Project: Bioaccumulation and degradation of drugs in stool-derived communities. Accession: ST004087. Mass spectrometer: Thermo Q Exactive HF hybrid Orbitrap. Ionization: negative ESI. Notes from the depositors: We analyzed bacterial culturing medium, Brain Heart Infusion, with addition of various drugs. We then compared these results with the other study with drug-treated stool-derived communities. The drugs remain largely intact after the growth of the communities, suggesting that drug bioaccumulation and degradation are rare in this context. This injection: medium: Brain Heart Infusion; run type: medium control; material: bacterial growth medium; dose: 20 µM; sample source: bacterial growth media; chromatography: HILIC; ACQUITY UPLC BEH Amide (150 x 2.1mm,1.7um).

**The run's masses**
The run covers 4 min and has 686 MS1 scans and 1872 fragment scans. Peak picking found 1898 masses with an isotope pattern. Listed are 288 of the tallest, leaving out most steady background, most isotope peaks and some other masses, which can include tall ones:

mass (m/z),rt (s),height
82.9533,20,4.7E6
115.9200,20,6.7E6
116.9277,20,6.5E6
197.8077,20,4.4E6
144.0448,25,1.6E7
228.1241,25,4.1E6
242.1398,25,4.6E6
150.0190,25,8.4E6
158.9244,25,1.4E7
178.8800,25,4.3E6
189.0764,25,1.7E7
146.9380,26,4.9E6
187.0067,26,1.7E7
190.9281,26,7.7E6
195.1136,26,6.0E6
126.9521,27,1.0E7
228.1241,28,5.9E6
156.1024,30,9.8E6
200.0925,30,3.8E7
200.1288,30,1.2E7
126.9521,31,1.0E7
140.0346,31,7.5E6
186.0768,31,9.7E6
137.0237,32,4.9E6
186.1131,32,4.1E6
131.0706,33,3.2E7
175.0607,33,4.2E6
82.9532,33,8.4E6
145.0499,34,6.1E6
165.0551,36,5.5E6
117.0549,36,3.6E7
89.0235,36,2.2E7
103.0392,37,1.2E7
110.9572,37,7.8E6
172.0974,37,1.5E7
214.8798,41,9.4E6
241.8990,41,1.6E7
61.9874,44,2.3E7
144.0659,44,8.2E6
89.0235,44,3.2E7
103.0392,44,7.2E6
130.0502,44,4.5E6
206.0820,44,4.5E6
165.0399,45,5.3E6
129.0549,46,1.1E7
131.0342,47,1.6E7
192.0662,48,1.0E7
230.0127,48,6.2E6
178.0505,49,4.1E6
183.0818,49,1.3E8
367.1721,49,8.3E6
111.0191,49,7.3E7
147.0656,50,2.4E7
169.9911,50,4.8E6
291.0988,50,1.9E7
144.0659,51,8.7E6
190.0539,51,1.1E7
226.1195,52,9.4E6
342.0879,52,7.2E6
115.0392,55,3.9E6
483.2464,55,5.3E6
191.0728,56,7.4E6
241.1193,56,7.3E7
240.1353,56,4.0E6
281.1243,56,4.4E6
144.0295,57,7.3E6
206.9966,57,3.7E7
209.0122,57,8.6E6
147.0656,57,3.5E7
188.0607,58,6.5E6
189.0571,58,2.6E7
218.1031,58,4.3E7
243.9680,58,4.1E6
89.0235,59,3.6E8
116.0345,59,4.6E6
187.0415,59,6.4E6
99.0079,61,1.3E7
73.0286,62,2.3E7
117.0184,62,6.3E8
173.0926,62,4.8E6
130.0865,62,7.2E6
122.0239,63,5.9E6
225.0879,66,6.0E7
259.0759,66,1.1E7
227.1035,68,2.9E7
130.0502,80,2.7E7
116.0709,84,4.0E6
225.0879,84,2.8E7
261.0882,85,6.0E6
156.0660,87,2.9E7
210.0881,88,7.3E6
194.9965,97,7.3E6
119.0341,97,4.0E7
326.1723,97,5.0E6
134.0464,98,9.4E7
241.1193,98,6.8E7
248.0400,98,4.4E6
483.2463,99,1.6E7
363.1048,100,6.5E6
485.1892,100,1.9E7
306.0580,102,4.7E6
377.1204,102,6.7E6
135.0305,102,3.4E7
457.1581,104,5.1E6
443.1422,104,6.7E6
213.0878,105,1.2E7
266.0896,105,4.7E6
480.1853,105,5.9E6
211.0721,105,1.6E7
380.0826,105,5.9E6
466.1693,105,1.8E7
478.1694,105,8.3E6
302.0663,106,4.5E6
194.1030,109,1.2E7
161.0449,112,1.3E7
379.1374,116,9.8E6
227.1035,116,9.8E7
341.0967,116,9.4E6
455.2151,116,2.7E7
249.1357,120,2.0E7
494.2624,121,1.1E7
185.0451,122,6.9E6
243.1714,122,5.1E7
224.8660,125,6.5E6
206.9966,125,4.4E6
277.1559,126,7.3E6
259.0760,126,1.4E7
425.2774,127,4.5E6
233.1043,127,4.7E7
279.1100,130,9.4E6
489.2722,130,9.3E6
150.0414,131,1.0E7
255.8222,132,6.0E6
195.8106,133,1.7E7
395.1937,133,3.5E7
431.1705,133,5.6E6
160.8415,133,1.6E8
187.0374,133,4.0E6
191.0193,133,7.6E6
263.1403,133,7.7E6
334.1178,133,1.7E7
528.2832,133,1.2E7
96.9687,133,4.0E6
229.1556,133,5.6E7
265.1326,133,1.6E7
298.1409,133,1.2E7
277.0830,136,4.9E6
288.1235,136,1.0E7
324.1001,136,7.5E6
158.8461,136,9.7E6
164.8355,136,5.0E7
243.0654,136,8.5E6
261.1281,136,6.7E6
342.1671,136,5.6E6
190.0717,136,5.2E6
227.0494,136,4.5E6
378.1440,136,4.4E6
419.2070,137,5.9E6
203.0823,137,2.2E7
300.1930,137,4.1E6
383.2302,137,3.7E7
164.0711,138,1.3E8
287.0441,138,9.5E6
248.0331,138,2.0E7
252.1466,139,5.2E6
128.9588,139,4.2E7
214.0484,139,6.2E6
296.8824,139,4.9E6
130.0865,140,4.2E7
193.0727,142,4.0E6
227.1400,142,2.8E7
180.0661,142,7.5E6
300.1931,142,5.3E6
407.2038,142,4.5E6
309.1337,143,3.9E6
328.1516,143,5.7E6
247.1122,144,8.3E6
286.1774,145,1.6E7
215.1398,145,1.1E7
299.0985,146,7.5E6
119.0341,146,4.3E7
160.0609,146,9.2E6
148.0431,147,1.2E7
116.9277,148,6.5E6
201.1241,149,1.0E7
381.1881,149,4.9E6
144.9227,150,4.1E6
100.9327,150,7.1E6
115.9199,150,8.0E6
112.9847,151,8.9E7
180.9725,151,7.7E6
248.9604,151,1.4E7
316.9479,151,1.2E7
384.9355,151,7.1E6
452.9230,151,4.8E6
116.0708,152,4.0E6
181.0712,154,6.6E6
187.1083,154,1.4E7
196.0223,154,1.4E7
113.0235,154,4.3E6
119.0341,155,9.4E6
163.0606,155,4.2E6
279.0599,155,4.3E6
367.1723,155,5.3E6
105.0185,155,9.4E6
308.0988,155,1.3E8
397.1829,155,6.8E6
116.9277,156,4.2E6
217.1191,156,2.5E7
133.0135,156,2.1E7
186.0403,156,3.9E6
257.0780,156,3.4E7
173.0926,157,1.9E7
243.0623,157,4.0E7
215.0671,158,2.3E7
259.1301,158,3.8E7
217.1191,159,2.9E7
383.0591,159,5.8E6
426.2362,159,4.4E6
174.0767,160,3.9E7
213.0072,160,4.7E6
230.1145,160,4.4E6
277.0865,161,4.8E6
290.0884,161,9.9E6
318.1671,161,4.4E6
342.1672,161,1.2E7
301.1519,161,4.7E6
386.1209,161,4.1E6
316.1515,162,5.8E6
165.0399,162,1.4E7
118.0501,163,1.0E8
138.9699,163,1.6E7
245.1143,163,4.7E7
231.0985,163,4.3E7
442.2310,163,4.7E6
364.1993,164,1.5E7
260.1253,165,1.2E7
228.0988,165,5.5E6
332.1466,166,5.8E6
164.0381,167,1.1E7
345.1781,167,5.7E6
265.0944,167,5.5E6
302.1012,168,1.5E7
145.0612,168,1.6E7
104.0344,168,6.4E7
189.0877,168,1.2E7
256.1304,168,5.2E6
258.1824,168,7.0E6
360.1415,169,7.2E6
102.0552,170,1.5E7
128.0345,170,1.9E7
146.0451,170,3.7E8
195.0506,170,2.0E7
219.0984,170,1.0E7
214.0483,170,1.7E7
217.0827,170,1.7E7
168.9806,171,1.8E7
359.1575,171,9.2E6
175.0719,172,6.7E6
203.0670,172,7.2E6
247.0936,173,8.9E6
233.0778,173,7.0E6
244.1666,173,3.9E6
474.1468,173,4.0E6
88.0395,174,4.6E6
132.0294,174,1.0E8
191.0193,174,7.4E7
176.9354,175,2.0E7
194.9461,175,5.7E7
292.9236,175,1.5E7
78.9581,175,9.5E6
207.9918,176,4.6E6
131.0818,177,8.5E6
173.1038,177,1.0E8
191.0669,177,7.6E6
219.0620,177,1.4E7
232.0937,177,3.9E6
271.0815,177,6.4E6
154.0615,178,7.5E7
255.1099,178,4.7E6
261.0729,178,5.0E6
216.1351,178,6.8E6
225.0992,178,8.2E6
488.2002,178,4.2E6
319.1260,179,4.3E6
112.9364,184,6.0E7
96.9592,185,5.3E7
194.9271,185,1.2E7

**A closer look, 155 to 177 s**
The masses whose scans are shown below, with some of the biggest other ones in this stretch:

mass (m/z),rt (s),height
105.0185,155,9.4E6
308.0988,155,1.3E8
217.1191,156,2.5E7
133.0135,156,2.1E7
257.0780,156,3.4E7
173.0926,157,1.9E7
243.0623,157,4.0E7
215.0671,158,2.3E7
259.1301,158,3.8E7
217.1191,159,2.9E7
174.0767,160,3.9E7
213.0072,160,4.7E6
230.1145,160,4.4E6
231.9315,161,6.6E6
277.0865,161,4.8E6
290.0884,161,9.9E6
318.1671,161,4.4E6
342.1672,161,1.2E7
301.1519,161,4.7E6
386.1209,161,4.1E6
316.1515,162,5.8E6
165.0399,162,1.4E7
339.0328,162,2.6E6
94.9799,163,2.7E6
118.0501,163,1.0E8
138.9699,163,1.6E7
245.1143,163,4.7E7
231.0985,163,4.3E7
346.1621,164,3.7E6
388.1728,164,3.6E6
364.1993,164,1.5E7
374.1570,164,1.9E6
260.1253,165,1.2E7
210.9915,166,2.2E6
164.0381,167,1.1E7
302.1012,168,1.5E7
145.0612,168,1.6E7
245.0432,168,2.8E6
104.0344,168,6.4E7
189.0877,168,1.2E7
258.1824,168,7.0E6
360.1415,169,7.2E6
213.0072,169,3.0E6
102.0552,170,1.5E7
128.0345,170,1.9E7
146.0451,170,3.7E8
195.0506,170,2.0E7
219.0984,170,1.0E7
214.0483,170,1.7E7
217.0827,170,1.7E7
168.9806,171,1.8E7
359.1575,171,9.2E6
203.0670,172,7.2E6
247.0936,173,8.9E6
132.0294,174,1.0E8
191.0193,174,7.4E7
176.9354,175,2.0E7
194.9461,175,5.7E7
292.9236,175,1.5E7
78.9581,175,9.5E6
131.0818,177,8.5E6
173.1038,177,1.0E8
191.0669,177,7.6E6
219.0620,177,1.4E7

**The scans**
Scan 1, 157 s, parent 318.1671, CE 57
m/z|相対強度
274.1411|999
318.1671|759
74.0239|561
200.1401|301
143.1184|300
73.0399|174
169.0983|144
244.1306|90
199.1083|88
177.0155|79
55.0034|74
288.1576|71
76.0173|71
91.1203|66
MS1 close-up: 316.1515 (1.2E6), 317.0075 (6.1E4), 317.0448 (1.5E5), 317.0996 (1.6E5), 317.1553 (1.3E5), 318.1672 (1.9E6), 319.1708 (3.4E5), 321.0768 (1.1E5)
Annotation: Ion C13H24N3O6-, likely [M-H]- of C13H25N3O6; structure open. Estimated probability 0.98.
Fragment ions:
  73.0399 C2H5N2O-
  74.0239 C2H4NO2-
  143.1184 C7H15N2O-
  169.0983 C8H13N2O2-
  177.0155 C4H5N2O6-
  199.1083 C9H15N2O3-
  200.1401 C9H18N3O2-
  274.1411 C11H20N3O5- (loss of C2H4O)
  318.1671 C13H24N3O6- (precursor)
Possible structures for C13H25N3O6 [M-H]- (probability):
  Ser-Ile-Thr, CCC(C)C(NC(=O)C(N)CO)C(=O)NC(C(=O)O)C(C)O 0.06
  Ser-Leu-Thr, CC(C)CC(NC(=O)C(N)CO)C(=O)NC(C(=O)O)C(C)O 0.05
  other 0.89

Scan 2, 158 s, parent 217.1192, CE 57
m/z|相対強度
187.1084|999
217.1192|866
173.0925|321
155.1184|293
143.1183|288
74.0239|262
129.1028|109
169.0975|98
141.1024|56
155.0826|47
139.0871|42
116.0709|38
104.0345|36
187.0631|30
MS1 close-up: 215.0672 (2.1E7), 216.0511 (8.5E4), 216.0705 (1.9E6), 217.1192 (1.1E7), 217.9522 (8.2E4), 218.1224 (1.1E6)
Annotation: Ion C9H17N2O4-, likely [M-H]- of C9H18N2O4; structure open. Estimated probability 1.00. Likely class: Carboxylic acids and derivatives.
Fragment ions:
  74.0239 C2H4NO2-
  129.1028 C6H13N2O- (loss of C3H4O3)
  139.0871 C7H11N2O- (loss of C2H6O3)
  141.1024 C7H13N2O- (loss of C2H4O3)
  143.1183 C7H15N2O- (loss of C2H2O3)
  155.0826 C7H11N2O2- (loss of C2H6O2)
  155.1184 C8H15N2O- (loss of CH2O3)
  169.0975 C8H13N2O2- (loss of CH4O2)
  173.0925 C7H13N2O3- (loss of C2H4O)
  187.1084 C8H15N2O3- (loss of CH2O)
  217.1192 C9H17N2O4- (precursor)
Possible structures for C9H18N2O4 [M-H]- (probability):
  Leu-Ser, CC(C)CC(N)C(=O)NC(CO)C(=O)O 0.16
  isoleucylserine, CCC(C)C(N)C(=O)NC(CO)C(=O)O 0.11
  other 0.73

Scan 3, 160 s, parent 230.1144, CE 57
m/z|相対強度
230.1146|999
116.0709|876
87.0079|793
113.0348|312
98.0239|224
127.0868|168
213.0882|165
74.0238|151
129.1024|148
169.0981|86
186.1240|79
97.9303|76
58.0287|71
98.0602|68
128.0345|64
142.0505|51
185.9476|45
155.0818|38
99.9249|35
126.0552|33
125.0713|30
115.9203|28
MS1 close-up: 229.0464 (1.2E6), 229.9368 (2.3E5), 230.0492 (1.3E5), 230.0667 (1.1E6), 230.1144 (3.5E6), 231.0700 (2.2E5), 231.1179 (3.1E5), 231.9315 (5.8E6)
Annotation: The ion is C9H16N3O4-. Estimated probability 1.00. Likely class: Carboxylic acids and derivatives.
Fragment ions:
  58.0287 C2H4NO-
  74.0238 C2H4NO2-
  87.0079 C3H3O3-
  98.0239 C4H4NO2-
  98.0602 C5H8NO-
  113.0348 C4H5N2O2-
  116.0709 C5H10NO2-
  127.0868 C6H11N2O-
  128.0345 C5H6NO3-
  129.1024 C6H13N2O-
  142.0505 C6H8NO3- (loss of C3H8N2O)
  155.0818 C7H11N2O2- (loss of C2H5NO2)
  169.0981 C8H13N2O2- (loss of CH3NO2)
  186.1240 C8H16N3O2- (loss of CO2)
  213.0882 C9H13N2O4- (loss of NH3)
  230.1146 C9H16N3O4- (precursor)

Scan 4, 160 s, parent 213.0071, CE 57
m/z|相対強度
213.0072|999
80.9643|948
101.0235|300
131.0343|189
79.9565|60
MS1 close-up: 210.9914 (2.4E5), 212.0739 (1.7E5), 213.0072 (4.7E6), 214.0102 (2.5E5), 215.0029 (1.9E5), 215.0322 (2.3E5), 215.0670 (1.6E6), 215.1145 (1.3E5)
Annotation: Ion C5H9O7S-, likely [M-H]- of C5H10O7S; structure open. Estimated probability 0.97.
Fragment ions:
  80.9643 HO3S-
  101.0235 C4H5O3-
  131.0343 C5H7O4- (loss of H2O3S)
  213.0072 C5H9O7S- (precursor)
Possible structures for C5H10O7S [M-H]- (probability):
  O=C(O)CCC(O)C(O)S(=O)(=O)O (in silico) 0.08
  3,4,5-trihydroxyoxane-2-sulfonic acid, O=S(=O)(O)C1OCC(O)C(O)C1O 0.04
  other 0.88

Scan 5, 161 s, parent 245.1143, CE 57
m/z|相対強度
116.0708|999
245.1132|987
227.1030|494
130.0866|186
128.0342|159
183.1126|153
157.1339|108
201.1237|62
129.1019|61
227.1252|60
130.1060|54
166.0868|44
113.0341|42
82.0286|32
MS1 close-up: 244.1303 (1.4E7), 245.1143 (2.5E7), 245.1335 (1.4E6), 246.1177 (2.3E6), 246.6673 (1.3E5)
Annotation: Formula C10H18N2O5, ion [M-H]-. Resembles Val-Glu (N(C(=O)C(N)C(C)C)C(CCC(=O)O)C(=O)O) but not peak for peak; possibly an isomer. Compound class: Carboxylic acids and derivatives.
Fragment ions:
  116.0708 C5H10NO2-
  128.0342 C5H6NO3-
  157.1339 C8H17N2O- (loss of C2O4)
  183.1126 C9H15N2O2- (loss of CH2O3)
  201.1237 C9H17N2O3- (loss of CO2)
  227.1030 C10H15N2O4- (loss of H2O)
  245.1132 C10H17N2O5- (precursor)

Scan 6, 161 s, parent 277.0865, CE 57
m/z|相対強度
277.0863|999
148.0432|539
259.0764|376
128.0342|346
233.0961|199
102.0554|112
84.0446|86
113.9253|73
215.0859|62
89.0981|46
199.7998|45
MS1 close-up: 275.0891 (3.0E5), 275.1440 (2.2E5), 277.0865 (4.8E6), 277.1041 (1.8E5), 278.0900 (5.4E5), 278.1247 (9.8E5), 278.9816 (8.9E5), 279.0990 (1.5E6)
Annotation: The ion is C10H17N2O5S-. Estimated probability 1.00. Likely class: Carboxylic acids and derivatives.
Fragment ions:
  84.0446 C4H6NO-
  89.0981 C5H13O-
  102.0554 C4H8NO2-
  128.0342 C5H6NO3-
  148.0432 C5H10NO2S-
  215.0859 C9H15N2O2S- (loss of CH2O3)
  233.0961 C9H17N2O3S- (loss of CO2)
  259.0764 C10H15N2O4S- (loss of H2O)
  277.0863 C10H17N2O5S- (precursor)

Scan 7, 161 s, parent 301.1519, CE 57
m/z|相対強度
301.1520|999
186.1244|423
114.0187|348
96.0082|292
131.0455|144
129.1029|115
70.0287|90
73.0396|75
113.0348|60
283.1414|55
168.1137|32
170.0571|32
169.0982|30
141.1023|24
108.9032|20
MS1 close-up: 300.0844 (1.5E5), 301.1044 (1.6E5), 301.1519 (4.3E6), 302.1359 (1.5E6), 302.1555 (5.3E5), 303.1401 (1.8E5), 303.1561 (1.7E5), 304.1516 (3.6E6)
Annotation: The ion is C12H21N4O5-. Estimated probability 1.00.
Fragment ions:
  70.0287 C3H4NO-
  73.0396 C2H5N2O-
  96.0082 C4H2NO2-
  113.0348 C4H5N2O2-
  114.0187 C4H4NO3-
  129.1029 C6H13N2O-
  131.0455 C4H7N2O3-
  141.1023 C7H13N2O-
  168.1137 C8H14N3O-
  169.0982 C8H13N2O2-
  186.1244 C8H16N3O2-
  283.1414 C12H19N4O4- (loss of H2O)
  301.1520 C12H21N4O5- (precursor)

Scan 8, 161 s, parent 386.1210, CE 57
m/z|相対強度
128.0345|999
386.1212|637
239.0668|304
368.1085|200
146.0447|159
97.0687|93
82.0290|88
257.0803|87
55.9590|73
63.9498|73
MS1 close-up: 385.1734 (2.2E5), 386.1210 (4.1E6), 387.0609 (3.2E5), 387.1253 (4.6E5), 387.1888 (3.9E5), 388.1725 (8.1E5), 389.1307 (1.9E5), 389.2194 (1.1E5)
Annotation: The ion is C15H20N3O9-. Estimated probability 0.99.
Fragment ions:
  82.0290 C4H4NO-
  128.0345 C5H6NO3-
  146.0447 C5H8NO4-
  239.0668 C10H11N2O5-
  368.1085 C15H18N3O8- (loss of H2O)
  386.1212 C15H20N3O9- (precursor)

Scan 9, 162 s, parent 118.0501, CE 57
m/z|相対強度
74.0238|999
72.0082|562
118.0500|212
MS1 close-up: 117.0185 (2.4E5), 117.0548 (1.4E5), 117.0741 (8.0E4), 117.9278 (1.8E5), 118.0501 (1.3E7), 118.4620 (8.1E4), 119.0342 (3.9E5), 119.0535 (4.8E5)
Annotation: [M-H]- of C4H9NO3: threonine, CC(O)C(N)C(=O)O. Estimated probability 0.93. Likely class: Carboxylic acids and derivatives.
Fragment ions:
  72.0082 C2H2NO2- (loss of C2H6O)
  74.0238 C2H4NO2- glycinate
  118.0500 C4H8NO3- (precursor)
Possible structures for C4H9NO3 [M-H]- (probability):
  threonine, CC(O)C(N)C(=O)O 0.93
  other 0.07

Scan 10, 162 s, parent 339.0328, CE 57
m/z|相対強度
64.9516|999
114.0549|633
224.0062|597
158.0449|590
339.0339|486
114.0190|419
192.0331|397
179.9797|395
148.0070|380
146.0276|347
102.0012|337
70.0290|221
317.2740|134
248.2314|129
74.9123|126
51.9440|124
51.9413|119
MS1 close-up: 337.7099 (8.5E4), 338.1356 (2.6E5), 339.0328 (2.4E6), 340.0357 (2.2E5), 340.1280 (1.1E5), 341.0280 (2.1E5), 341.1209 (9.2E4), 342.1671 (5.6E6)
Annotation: Tentative formulas, best first: C10H15N2O7S2- 0.09. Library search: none.

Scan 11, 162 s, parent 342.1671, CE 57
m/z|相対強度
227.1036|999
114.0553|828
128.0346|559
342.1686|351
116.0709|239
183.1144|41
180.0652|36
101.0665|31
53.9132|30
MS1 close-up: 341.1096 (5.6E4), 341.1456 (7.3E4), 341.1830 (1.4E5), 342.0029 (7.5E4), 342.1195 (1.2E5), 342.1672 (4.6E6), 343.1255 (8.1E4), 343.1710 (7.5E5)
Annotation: The ion is C15H24N3O6-. Estimated probability 0.99. Likely class: Carboxylic acids and derivatives.
Fragment ions:
  114.0553 C5H8NO2-
  116.0709 C5H10NO2-
  128.0346 C5H6NO3-
  183.1144 C9H15N2O2-
  227.1036 C10H15N2O4-
  342.1686 C15H24N3O6- (precursor)

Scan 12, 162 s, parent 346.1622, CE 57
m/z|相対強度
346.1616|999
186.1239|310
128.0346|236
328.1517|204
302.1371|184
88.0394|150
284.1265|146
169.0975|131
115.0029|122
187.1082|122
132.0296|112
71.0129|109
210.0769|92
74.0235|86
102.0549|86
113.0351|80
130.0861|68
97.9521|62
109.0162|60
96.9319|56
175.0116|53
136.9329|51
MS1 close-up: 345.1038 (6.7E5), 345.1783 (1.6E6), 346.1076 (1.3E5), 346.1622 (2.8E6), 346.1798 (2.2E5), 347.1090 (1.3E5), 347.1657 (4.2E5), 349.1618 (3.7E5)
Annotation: Ion C14H24N3O7-, likely [M-H]- of C14H25N3O7; structure open. Estimated probability 0.92.
Fragment ions:
  71.0129 C3H3O2-
  74.0235 C2H4NO2-
  88.0394 C3H6NO2-
  102.0549 C4H8NO2-
  113.0351 C4H5N2O2-
  115.0029 C4H3O4-
  128.0346 C5H6NO3-
  130.0861 C6H12NO2-
  132.0296 C4H6NO4-
  169.0975 C8H13N2O2-
  186.1239 C8H16N3O2-
  187.1082 C8H15N2O3-
  210.0769 C10H12NO4-
  328.1517 C14H22N3O6- (loss of H2O)
  346.1616 C14H24N3O7- (precursor)

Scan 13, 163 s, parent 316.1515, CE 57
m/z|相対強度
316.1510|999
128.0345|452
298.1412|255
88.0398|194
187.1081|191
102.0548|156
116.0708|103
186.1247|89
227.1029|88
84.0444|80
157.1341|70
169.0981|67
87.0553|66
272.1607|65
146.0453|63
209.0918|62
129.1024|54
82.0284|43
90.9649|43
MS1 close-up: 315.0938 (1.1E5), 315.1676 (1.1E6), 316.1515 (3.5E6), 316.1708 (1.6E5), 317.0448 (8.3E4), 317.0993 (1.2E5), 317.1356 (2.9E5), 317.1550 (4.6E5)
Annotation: The ion is C13H22N3O6-. Estimated probability 1.00. Likely class: Polypeptides.
Fragment ions:
  82.0284 C4H4NO-
  84.0444 C4H6NO-
  87.0553 C3H7N2O-
  88.0398 C3H6NO2-
  102.0548 C4H8NO2-
  116.0708 C5H10NO2-
  128.0345 C5H6NO3-
  129.1024 C6H13N2O-
  146.0453 C5H8NO4-
  157.1341 C8H17N2O-
  169.0981 C8H13N2O2-
  186.1247 C8H16N3O2-
  187.1081 C8H15N2O3-
  209.0918 C10H13N2O3-
  227.1029 C10H15N2O4- (loss of C3H7NO2)
  272.1607 C12H22N3O4- (loss of CO2)
  298.1412 C13H20N3O5- (loss of H2O)
  316.1510 C13H22N3O6- (precursor)

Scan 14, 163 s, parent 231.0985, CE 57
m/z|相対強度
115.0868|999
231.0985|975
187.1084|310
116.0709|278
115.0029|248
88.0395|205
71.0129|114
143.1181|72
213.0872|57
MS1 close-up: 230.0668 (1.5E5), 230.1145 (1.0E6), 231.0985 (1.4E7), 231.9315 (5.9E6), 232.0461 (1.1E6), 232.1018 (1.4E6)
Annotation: The ion is C9H15N2O5-. Estimated probability 1.00. Likely class: Carboxylic acids and derivatives.
Fragment ions:
  71.0129 C3H3O2-
  88.0395 C3H6NO2-
  115.0029 C4H3O4-
  115.0868 C5H11N2O-
  116.0709 C5H10NO2-
  143.1181 C7H15N2O- (loss of C2O4)
  187.1084 C8H15N2O3- (loss of CO2)
  213.0872 C9H13N2O4- (loss of H2O)
  231.0985 C9H15N2O5- (precursor)

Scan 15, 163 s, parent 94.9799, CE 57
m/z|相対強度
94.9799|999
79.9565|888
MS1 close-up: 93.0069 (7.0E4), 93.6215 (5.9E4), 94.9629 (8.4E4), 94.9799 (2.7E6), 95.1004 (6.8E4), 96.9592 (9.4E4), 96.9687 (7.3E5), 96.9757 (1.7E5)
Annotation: The ion is CH3O3S-. Possibly formed in the source. Estimated probability 0.95.

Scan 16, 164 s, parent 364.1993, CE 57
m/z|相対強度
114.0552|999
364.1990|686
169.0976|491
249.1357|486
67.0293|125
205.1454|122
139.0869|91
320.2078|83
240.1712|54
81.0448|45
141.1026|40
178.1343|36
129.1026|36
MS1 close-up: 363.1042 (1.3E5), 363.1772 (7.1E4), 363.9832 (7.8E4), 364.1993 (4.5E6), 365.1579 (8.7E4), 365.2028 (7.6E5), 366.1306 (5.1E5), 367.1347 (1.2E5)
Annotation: The ion is C17H26N5O4-. Estimated probability 1.00.
Fragment ions:
  67.0293 C3H3N2-
  81.0448 C4H5N2-
  114.0552 C5H8NO2-
  139.0869 C7H11N2O-
  141.1026 C7H13N2O-
  169.0976 C8H13N2O2-
  205.1454 C11H17N4-
  240.1712 C12H22N3O2-
  320.2078 C16H26N5O2- (loss of CO2)
  364.1990 C17H26N5O4- (precursor)

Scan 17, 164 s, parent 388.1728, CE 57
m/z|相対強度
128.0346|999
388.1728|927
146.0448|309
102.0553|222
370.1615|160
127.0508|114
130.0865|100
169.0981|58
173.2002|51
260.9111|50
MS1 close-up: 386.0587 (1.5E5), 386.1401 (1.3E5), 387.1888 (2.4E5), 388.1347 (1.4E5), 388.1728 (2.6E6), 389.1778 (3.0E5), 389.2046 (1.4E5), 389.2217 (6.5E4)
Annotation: The ion is C16H26N3O8-. Estimated probability 1.00.
Fragment ions:
  102.0553 C4H8NO2-
  127.0508 C5H7N2O2-
  128.0346 C5H6NO3-
  130.0865 C6H12NO2-
  146.0448 C5H8NO4-
  169.0981 C8H13N2O2-
  370.1615 C16H24N3O7- (loss of H2O)
  388.1728 C16H26N3O8- (precursor)

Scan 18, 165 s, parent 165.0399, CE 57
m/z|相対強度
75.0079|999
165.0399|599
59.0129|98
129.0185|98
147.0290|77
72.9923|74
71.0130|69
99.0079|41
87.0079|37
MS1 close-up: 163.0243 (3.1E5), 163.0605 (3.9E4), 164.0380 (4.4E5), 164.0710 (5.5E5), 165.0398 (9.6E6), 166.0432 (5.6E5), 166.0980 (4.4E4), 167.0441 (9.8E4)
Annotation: Likely Xylonic acid, O=C(O)C(O)C(O)C(O)CO (C5H10O6, [M-H]-). Estimated probability 0.78. Likely class: Organooxygen compounds.
Fragment ions:
  59.0129 C2H3O2- acetate or sugar cross-ring ion
  71.0130 C3H3O2- (loss of C2H6O4)
  72.9923 C2HO3- (loss of C3H8O3)
  75.0079 C2H3O3- (loss of C3H6O3)
  99.0079 C4H3O3-
  129.0185 C5H5O4- (loss of 2 H2O)
  147.0290 C5H7O5- (loss of H2O)
  165.0399 C5H9O6- (precursor)
Possible structures for C5H10O6 [M-H]- (probability):
  Xylonic acid, O=C(O)C(O)C(O)C(O)CO 0.78
  other 0.22

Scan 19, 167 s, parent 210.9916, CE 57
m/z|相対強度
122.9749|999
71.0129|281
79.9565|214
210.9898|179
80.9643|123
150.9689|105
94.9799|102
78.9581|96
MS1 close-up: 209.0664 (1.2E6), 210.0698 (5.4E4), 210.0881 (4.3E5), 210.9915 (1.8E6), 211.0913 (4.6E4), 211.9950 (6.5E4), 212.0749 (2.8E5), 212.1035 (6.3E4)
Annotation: The ion is C5H7O7S-. Estimated probability 1.00.
Fragment ions:
  71.0129 C3H3O2-
  80.9643 HO3S-
  94.9799 CH3O3S-
  122.9749 C2H3O4S- (loss of C3H4O3)
  150.9689 C3H3O5S- (loss of C2H4O2)
  210.9898 C5H7O7S- (precursor)

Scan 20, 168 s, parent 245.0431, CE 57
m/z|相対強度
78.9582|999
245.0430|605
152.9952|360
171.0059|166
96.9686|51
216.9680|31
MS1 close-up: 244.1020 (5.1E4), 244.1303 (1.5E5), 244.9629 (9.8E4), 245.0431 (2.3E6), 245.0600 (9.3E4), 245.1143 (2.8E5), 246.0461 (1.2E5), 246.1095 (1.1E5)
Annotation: The ion is C6H14O8P-. Estimated probability 1.00.
Fragment ions:
  78.9582 O3P-
  96.9686 H2O4P-
  152.9952 C3H6O5P- (loss of C3H8O3)
  171.0059 C3H8O6P- (loss of C3H6O2)
  245.0430 C6H14O8P- (precursor)

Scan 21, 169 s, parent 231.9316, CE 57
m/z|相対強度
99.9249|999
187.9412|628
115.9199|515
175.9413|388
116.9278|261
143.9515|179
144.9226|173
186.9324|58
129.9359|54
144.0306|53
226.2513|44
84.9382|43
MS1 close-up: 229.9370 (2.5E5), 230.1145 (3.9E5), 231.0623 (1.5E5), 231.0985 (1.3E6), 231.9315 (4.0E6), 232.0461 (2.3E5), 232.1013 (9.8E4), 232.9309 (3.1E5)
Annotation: Likely inorganic or metal-containing ion. Estimated probability 0.80.

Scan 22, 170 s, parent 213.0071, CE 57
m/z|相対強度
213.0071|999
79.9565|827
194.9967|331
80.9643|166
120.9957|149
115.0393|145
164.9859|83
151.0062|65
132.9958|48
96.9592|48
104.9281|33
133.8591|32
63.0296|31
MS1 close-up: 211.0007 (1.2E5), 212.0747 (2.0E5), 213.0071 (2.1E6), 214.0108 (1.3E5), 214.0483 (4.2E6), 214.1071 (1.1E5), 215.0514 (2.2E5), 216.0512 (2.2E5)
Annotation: Ion C5H9O7S-, likely [M-H]- of C5H10O7S; structure open. A better scan would help confirm this. Estimated probability 0.92.
Fragment ions:
  80.9643 HO3S-
  96.9592 HO4S-
  115.0393 C5H7O3- (loss of H2O4S)
  120.9957 C3H5O3S- (loss of C2H4O4)
  132.9958 C4H5O3S- (loss of CH4O4)
  151.0062 C4H7O4S- (loss of CH2O3)
  164.9859 C4H5O5S- (loss of CH4O2)
  194.9967 C5H7O6S- (loss of H2O)
  213.0071 C5H9O7S- (precursor)
Possible structures for C5H10O7S [M-H]- (probability):
  O=C(O)C(CO)(CO)CS(=O)(=O)O (in silico) 0.08
  O=C(O)CC(CO)(CO)S(=O)(=O)O (in silico) 0.03
  2,3,5-trihydroxyoxane-4-sulfonic acid, O=S(=O)(O)C1C(O)COC(O)C1O 0.03
  other 0.86

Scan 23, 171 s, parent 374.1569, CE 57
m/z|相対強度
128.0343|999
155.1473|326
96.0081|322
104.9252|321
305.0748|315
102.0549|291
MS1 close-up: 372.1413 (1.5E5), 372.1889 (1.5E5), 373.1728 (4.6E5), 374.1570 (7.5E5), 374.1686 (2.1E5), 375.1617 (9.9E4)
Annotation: The ion is C15H24N3O8-. A better scan would help confirm this. Estimated probability 0.95.
Fragment ions:
  96.0081 C4H2NO2-
  102.0549 C4H8NO2-
  128.0343 C5H6NO3-

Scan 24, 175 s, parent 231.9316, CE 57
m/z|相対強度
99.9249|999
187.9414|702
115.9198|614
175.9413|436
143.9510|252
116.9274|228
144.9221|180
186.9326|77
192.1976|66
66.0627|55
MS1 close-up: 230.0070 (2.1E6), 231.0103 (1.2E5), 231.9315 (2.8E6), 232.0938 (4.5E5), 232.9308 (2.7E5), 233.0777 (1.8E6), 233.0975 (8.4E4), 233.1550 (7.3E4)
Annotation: Likely inorganic or metal-containing ion. Estimated probability 0.80.

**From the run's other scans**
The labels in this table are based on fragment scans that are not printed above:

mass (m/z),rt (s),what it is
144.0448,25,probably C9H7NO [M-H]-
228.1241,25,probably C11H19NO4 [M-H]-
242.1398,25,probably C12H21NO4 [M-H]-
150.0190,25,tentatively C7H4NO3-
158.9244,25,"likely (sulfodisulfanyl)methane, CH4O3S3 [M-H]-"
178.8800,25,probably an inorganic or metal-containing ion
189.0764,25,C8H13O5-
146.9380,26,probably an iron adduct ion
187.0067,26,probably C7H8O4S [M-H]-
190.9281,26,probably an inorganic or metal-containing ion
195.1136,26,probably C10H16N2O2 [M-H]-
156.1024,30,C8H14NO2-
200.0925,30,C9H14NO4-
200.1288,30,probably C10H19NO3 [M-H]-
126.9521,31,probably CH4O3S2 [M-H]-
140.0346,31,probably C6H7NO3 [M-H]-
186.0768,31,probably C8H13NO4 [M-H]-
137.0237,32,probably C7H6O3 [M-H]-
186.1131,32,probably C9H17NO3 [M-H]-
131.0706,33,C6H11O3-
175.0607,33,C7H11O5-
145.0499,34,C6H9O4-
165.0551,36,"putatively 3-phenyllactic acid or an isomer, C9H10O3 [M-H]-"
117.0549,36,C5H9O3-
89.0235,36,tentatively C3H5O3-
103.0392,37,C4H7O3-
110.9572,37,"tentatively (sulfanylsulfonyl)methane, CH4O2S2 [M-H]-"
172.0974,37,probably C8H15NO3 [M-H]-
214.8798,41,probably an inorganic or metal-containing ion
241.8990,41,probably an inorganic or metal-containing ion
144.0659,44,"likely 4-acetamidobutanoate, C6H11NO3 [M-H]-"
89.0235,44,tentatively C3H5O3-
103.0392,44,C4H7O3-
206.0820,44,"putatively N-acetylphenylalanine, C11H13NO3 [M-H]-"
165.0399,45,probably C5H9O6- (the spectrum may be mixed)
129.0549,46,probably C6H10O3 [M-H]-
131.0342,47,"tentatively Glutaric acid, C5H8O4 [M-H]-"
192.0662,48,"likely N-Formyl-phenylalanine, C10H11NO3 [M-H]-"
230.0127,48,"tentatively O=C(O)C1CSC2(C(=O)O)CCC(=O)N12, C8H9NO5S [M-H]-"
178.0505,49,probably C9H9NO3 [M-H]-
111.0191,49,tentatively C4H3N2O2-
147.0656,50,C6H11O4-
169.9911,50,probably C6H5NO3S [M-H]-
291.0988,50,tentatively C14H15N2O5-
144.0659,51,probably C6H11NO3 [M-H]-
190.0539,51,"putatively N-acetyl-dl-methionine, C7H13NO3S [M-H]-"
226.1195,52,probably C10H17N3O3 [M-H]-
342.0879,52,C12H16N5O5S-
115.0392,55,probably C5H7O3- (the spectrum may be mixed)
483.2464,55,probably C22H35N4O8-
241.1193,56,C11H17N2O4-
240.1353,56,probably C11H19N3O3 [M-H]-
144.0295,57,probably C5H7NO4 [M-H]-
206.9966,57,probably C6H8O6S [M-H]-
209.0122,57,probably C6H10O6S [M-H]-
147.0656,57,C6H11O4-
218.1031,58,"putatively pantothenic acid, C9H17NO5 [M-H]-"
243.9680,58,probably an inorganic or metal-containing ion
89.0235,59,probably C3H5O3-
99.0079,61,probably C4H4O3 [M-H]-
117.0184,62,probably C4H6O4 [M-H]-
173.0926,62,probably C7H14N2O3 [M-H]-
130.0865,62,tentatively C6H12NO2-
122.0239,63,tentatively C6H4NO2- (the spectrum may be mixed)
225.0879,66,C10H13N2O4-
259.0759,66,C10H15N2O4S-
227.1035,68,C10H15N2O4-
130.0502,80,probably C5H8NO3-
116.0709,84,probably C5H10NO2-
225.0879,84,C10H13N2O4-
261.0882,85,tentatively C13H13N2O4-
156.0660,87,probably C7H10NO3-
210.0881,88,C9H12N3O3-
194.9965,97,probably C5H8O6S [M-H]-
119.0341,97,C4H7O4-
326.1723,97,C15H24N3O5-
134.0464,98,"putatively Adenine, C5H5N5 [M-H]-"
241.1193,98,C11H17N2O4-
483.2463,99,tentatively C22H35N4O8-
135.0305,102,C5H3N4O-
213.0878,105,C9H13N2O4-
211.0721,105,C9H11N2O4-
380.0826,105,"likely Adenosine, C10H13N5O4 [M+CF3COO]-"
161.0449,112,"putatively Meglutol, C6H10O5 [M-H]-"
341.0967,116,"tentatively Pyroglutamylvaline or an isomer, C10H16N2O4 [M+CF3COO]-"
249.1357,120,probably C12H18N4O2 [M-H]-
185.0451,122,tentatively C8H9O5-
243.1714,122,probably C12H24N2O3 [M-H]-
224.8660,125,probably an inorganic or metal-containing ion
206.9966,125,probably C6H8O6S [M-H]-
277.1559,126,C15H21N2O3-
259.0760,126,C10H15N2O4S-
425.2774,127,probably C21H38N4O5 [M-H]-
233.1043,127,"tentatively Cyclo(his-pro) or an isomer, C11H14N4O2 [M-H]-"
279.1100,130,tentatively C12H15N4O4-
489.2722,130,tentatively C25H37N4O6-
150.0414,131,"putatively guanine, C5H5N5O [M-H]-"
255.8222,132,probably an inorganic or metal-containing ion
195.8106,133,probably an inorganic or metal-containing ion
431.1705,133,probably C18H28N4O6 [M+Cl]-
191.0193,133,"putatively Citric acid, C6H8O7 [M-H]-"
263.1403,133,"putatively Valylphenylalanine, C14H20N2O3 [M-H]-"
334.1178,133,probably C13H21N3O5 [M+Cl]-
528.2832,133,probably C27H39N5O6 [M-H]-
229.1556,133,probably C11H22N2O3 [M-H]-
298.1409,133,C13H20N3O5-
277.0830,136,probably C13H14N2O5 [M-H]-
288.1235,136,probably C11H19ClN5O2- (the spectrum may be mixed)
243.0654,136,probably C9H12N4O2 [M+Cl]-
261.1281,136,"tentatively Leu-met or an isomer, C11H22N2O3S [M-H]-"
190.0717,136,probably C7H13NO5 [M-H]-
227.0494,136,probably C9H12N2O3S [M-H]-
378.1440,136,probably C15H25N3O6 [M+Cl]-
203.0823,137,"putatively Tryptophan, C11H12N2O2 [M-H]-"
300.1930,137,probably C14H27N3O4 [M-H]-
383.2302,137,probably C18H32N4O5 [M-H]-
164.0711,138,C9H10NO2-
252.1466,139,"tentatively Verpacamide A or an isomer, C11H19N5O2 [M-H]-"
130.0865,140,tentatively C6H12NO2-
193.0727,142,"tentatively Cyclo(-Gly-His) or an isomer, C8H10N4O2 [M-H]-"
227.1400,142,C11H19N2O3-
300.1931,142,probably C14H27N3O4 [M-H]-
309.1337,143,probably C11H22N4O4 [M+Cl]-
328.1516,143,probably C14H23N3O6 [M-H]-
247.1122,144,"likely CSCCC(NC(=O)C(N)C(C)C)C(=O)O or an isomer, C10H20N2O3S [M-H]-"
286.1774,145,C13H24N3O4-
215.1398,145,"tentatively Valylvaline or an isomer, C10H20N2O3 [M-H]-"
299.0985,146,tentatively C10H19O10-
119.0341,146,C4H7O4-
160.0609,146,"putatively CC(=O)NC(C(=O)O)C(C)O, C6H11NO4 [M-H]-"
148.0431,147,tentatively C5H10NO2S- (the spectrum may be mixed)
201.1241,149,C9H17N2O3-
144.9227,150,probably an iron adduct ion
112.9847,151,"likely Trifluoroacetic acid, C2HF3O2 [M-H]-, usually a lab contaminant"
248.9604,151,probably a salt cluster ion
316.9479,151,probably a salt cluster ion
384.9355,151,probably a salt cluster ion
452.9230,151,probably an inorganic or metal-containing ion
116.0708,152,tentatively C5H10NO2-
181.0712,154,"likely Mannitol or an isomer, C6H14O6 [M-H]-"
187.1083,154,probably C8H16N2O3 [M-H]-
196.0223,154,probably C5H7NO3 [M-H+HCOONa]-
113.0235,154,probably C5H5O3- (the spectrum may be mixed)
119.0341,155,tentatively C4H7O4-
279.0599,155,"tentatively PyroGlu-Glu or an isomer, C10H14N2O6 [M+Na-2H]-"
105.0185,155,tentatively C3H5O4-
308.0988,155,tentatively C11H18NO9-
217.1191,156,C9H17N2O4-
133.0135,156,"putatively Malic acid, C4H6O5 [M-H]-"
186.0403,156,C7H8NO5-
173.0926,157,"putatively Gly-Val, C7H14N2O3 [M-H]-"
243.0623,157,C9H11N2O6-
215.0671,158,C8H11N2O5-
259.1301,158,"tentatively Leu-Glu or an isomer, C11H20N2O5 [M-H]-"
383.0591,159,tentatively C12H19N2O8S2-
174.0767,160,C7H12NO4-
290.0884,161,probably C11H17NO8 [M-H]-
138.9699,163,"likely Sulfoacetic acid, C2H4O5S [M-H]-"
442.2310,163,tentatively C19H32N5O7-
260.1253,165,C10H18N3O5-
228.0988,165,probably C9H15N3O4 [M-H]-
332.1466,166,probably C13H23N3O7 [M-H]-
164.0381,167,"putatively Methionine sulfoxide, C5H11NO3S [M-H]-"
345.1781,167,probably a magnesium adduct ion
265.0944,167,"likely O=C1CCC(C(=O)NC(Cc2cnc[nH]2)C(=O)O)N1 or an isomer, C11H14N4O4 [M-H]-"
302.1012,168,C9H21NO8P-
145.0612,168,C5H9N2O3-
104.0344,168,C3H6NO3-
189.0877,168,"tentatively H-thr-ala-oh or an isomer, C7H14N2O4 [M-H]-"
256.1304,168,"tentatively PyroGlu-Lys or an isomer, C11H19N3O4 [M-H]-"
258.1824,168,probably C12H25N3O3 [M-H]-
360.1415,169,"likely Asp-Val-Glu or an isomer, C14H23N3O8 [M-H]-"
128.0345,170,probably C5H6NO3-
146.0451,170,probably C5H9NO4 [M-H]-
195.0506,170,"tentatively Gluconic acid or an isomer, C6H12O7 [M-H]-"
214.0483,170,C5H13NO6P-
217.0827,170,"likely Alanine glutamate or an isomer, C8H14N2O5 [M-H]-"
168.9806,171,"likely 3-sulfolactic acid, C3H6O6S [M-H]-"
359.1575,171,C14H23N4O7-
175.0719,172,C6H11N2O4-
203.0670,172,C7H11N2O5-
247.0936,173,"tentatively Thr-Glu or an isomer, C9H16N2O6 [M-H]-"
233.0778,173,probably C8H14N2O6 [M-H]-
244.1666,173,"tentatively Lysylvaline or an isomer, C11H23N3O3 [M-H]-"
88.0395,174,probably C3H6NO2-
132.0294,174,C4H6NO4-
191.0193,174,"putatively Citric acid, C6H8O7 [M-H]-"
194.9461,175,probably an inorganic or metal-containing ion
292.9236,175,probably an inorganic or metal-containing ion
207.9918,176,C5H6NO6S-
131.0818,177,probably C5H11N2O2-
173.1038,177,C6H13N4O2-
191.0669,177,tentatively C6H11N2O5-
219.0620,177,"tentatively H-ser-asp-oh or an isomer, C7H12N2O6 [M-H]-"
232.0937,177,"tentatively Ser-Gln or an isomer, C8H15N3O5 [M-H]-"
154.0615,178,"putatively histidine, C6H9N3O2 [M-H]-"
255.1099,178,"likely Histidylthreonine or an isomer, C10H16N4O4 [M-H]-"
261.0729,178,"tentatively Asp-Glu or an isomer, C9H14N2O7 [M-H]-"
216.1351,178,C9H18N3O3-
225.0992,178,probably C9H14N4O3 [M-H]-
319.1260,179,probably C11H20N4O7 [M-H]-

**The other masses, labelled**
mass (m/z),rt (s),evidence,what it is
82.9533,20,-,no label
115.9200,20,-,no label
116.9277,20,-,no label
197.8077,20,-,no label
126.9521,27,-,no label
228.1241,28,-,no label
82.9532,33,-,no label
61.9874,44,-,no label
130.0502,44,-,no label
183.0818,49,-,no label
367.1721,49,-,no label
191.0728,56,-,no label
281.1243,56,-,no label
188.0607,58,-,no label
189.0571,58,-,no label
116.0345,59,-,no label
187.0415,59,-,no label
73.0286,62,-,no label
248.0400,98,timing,probably [M+CF3COO]- of the molecule that gives 134.0464 (putatively Adenine)
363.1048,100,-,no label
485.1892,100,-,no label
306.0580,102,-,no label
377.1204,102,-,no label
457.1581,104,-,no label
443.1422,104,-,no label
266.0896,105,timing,probably [M-H]- of the molecule that gives 380.0826 (likely Adenosine)
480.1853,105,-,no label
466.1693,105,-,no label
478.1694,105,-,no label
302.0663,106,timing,probably [M+Cl]- of the molecule that gives 380.0826 (likely Adenosine)
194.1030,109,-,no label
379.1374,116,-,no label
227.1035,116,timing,probably [M-H]- of the molecule that gives 341.0967 (tentatively Pyroglutamylvaline or an isomer)
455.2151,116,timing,probably [2M-H]- of the molecule that gives 341.0967 (tentatively Pyroglutamylvaline or an isomer)
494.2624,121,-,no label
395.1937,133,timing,probably [M-H]- of the molecule that gives 431.1705 (C18H28N4O6)
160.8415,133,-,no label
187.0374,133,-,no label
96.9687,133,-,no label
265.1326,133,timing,probably [M+Cl]- of the molecule that gives 229.1556 (C11H22N2O3)
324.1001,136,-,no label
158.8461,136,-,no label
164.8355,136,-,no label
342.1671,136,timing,probably [M-H]- of the molecule that gives 378.1440 (C15H25N3O6)
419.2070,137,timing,probably [M+Cl]- of the molecule that gives 383.2302 (C18H32N4O5)
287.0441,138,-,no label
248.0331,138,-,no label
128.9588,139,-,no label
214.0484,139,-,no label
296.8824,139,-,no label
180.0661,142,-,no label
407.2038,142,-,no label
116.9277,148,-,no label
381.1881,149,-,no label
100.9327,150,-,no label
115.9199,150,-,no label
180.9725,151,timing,"probably [M-H+HCOONa]- of the molecule that gives 112.9847 (likely Trifluoroacetic acid), usually a lab contaminant"
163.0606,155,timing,probably [M-H-H2O]- of the molecule that gives 181.0712 (likely Mannitol or an isomer)
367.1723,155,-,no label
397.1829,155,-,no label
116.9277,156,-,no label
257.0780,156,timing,probably [M-H]- of the molecule that gives 279.0599 (tentatively PyroGlu-Glu or an isomer)
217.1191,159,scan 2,probably C9H18N2O4 [M-H]-
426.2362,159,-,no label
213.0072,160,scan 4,probably C5H10O7S [M-H]-
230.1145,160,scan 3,C9H16N3O4-
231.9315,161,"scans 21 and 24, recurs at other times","probably an inorganic or metal-containing ion (perhaps background, or a peak's tail)"
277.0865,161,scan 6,C10H17N2O5S-
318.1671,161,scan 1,probably C13H25N3O6 [M-H]-
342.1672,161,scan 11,C15H24N3O6-
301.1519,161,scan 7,C12H21N4O5-
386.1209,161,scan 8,C15H20N3O9-
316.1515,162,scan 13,C13H22N3O6-
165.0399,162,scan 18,"likely Xylonic acid, C5H10O6 [M-H]-"
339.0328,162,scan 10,no label
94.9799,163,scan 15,probably CH3O3S-
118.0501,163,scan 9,"threonine, C4H9NO3 [M-H]-"
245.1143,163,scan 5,"tentatively Val-Glu or an isomer, C10H18N2O5 [M-H]-"
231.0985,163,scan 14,C9H15N2O5-
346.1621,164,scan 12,probably C14H25N3O7 [M-H]-
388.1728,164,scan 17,C16H26N3O8-
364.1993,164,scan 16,C17H26N5O4-
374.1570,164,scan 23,probably C15H24N3O8-
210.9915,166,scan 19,C5H7O7S-
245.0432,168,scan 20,C6H14O8P-
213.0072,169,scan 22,probably C5H10O7S [M-H]-
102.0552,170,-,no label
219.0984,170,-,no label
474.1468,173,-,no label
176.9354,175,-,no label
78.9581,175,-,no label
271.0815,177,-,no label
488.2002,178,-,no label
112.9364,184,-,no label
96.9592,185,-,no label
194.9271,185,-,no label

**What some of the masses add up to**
- At 98 s, 2 masses probably come from one molecule, putatively Adenine (C5H5N5): 134.0464 [M-H]- and 248.0400 [M+CF3COO]-.
- At 105 s, 3 masses probably come from one molecule, likely Adenosine (C10H13N5O4): 380.0826 [M+CF3COO]-, 266.0896 [M-H]- and 302.0663 [M+Cl]-.
- At 116 s, 3 masses probably come from one molecule, tentatively Pyroglutamylvaline or an isomer (C10H16N2O4): 341.0967 [M+CF3COO]-, 227.1035 [M-H]- and 455.2151 [2M-H]-.
- At 133 s, 2 masses probably come from one molecule, C18H28N4O6: 431.1705 [M+Cl]- and 395.1937 [M-H]-.
- At 133 s, 2 masses probably come from one molecule, C11H22N2O3: 229.1556 [M-H]- and 265.1326 [M+Cl]-.
- At 136 s, 2 masses probably come from one molecule, C15H25N3O6: 378.1440 [M+Cl]- and 342.1671 [M-H]-.
- At 137 s, 2 masses probably come from one molecule, C18H32N4O5: 383.2302 [M-H]- and 419.2070 [M+Cl]-.
- At 151 s, 2 masses probably come from one molecule, likely Trifluoroacetic acid (C2HF3O2), usually a lab contaminant: 112.9847 [M-H]- and 180.9725 [M-H+HCOONa]-.
- At 154 s, 2 masses probably come from one molecule, likely Mannitol or an isomer (C6H14O6): 181.0712 [M-H]- and 163.0606 [M-H-H2O]-.
- At 155 s, 2 masses probably come from one molecule, tentatively PyroGlu-Glu or an isomer (C10H14N2O6): 279.0599 [M+Na-2H]- and 257.0780 [M-H]-.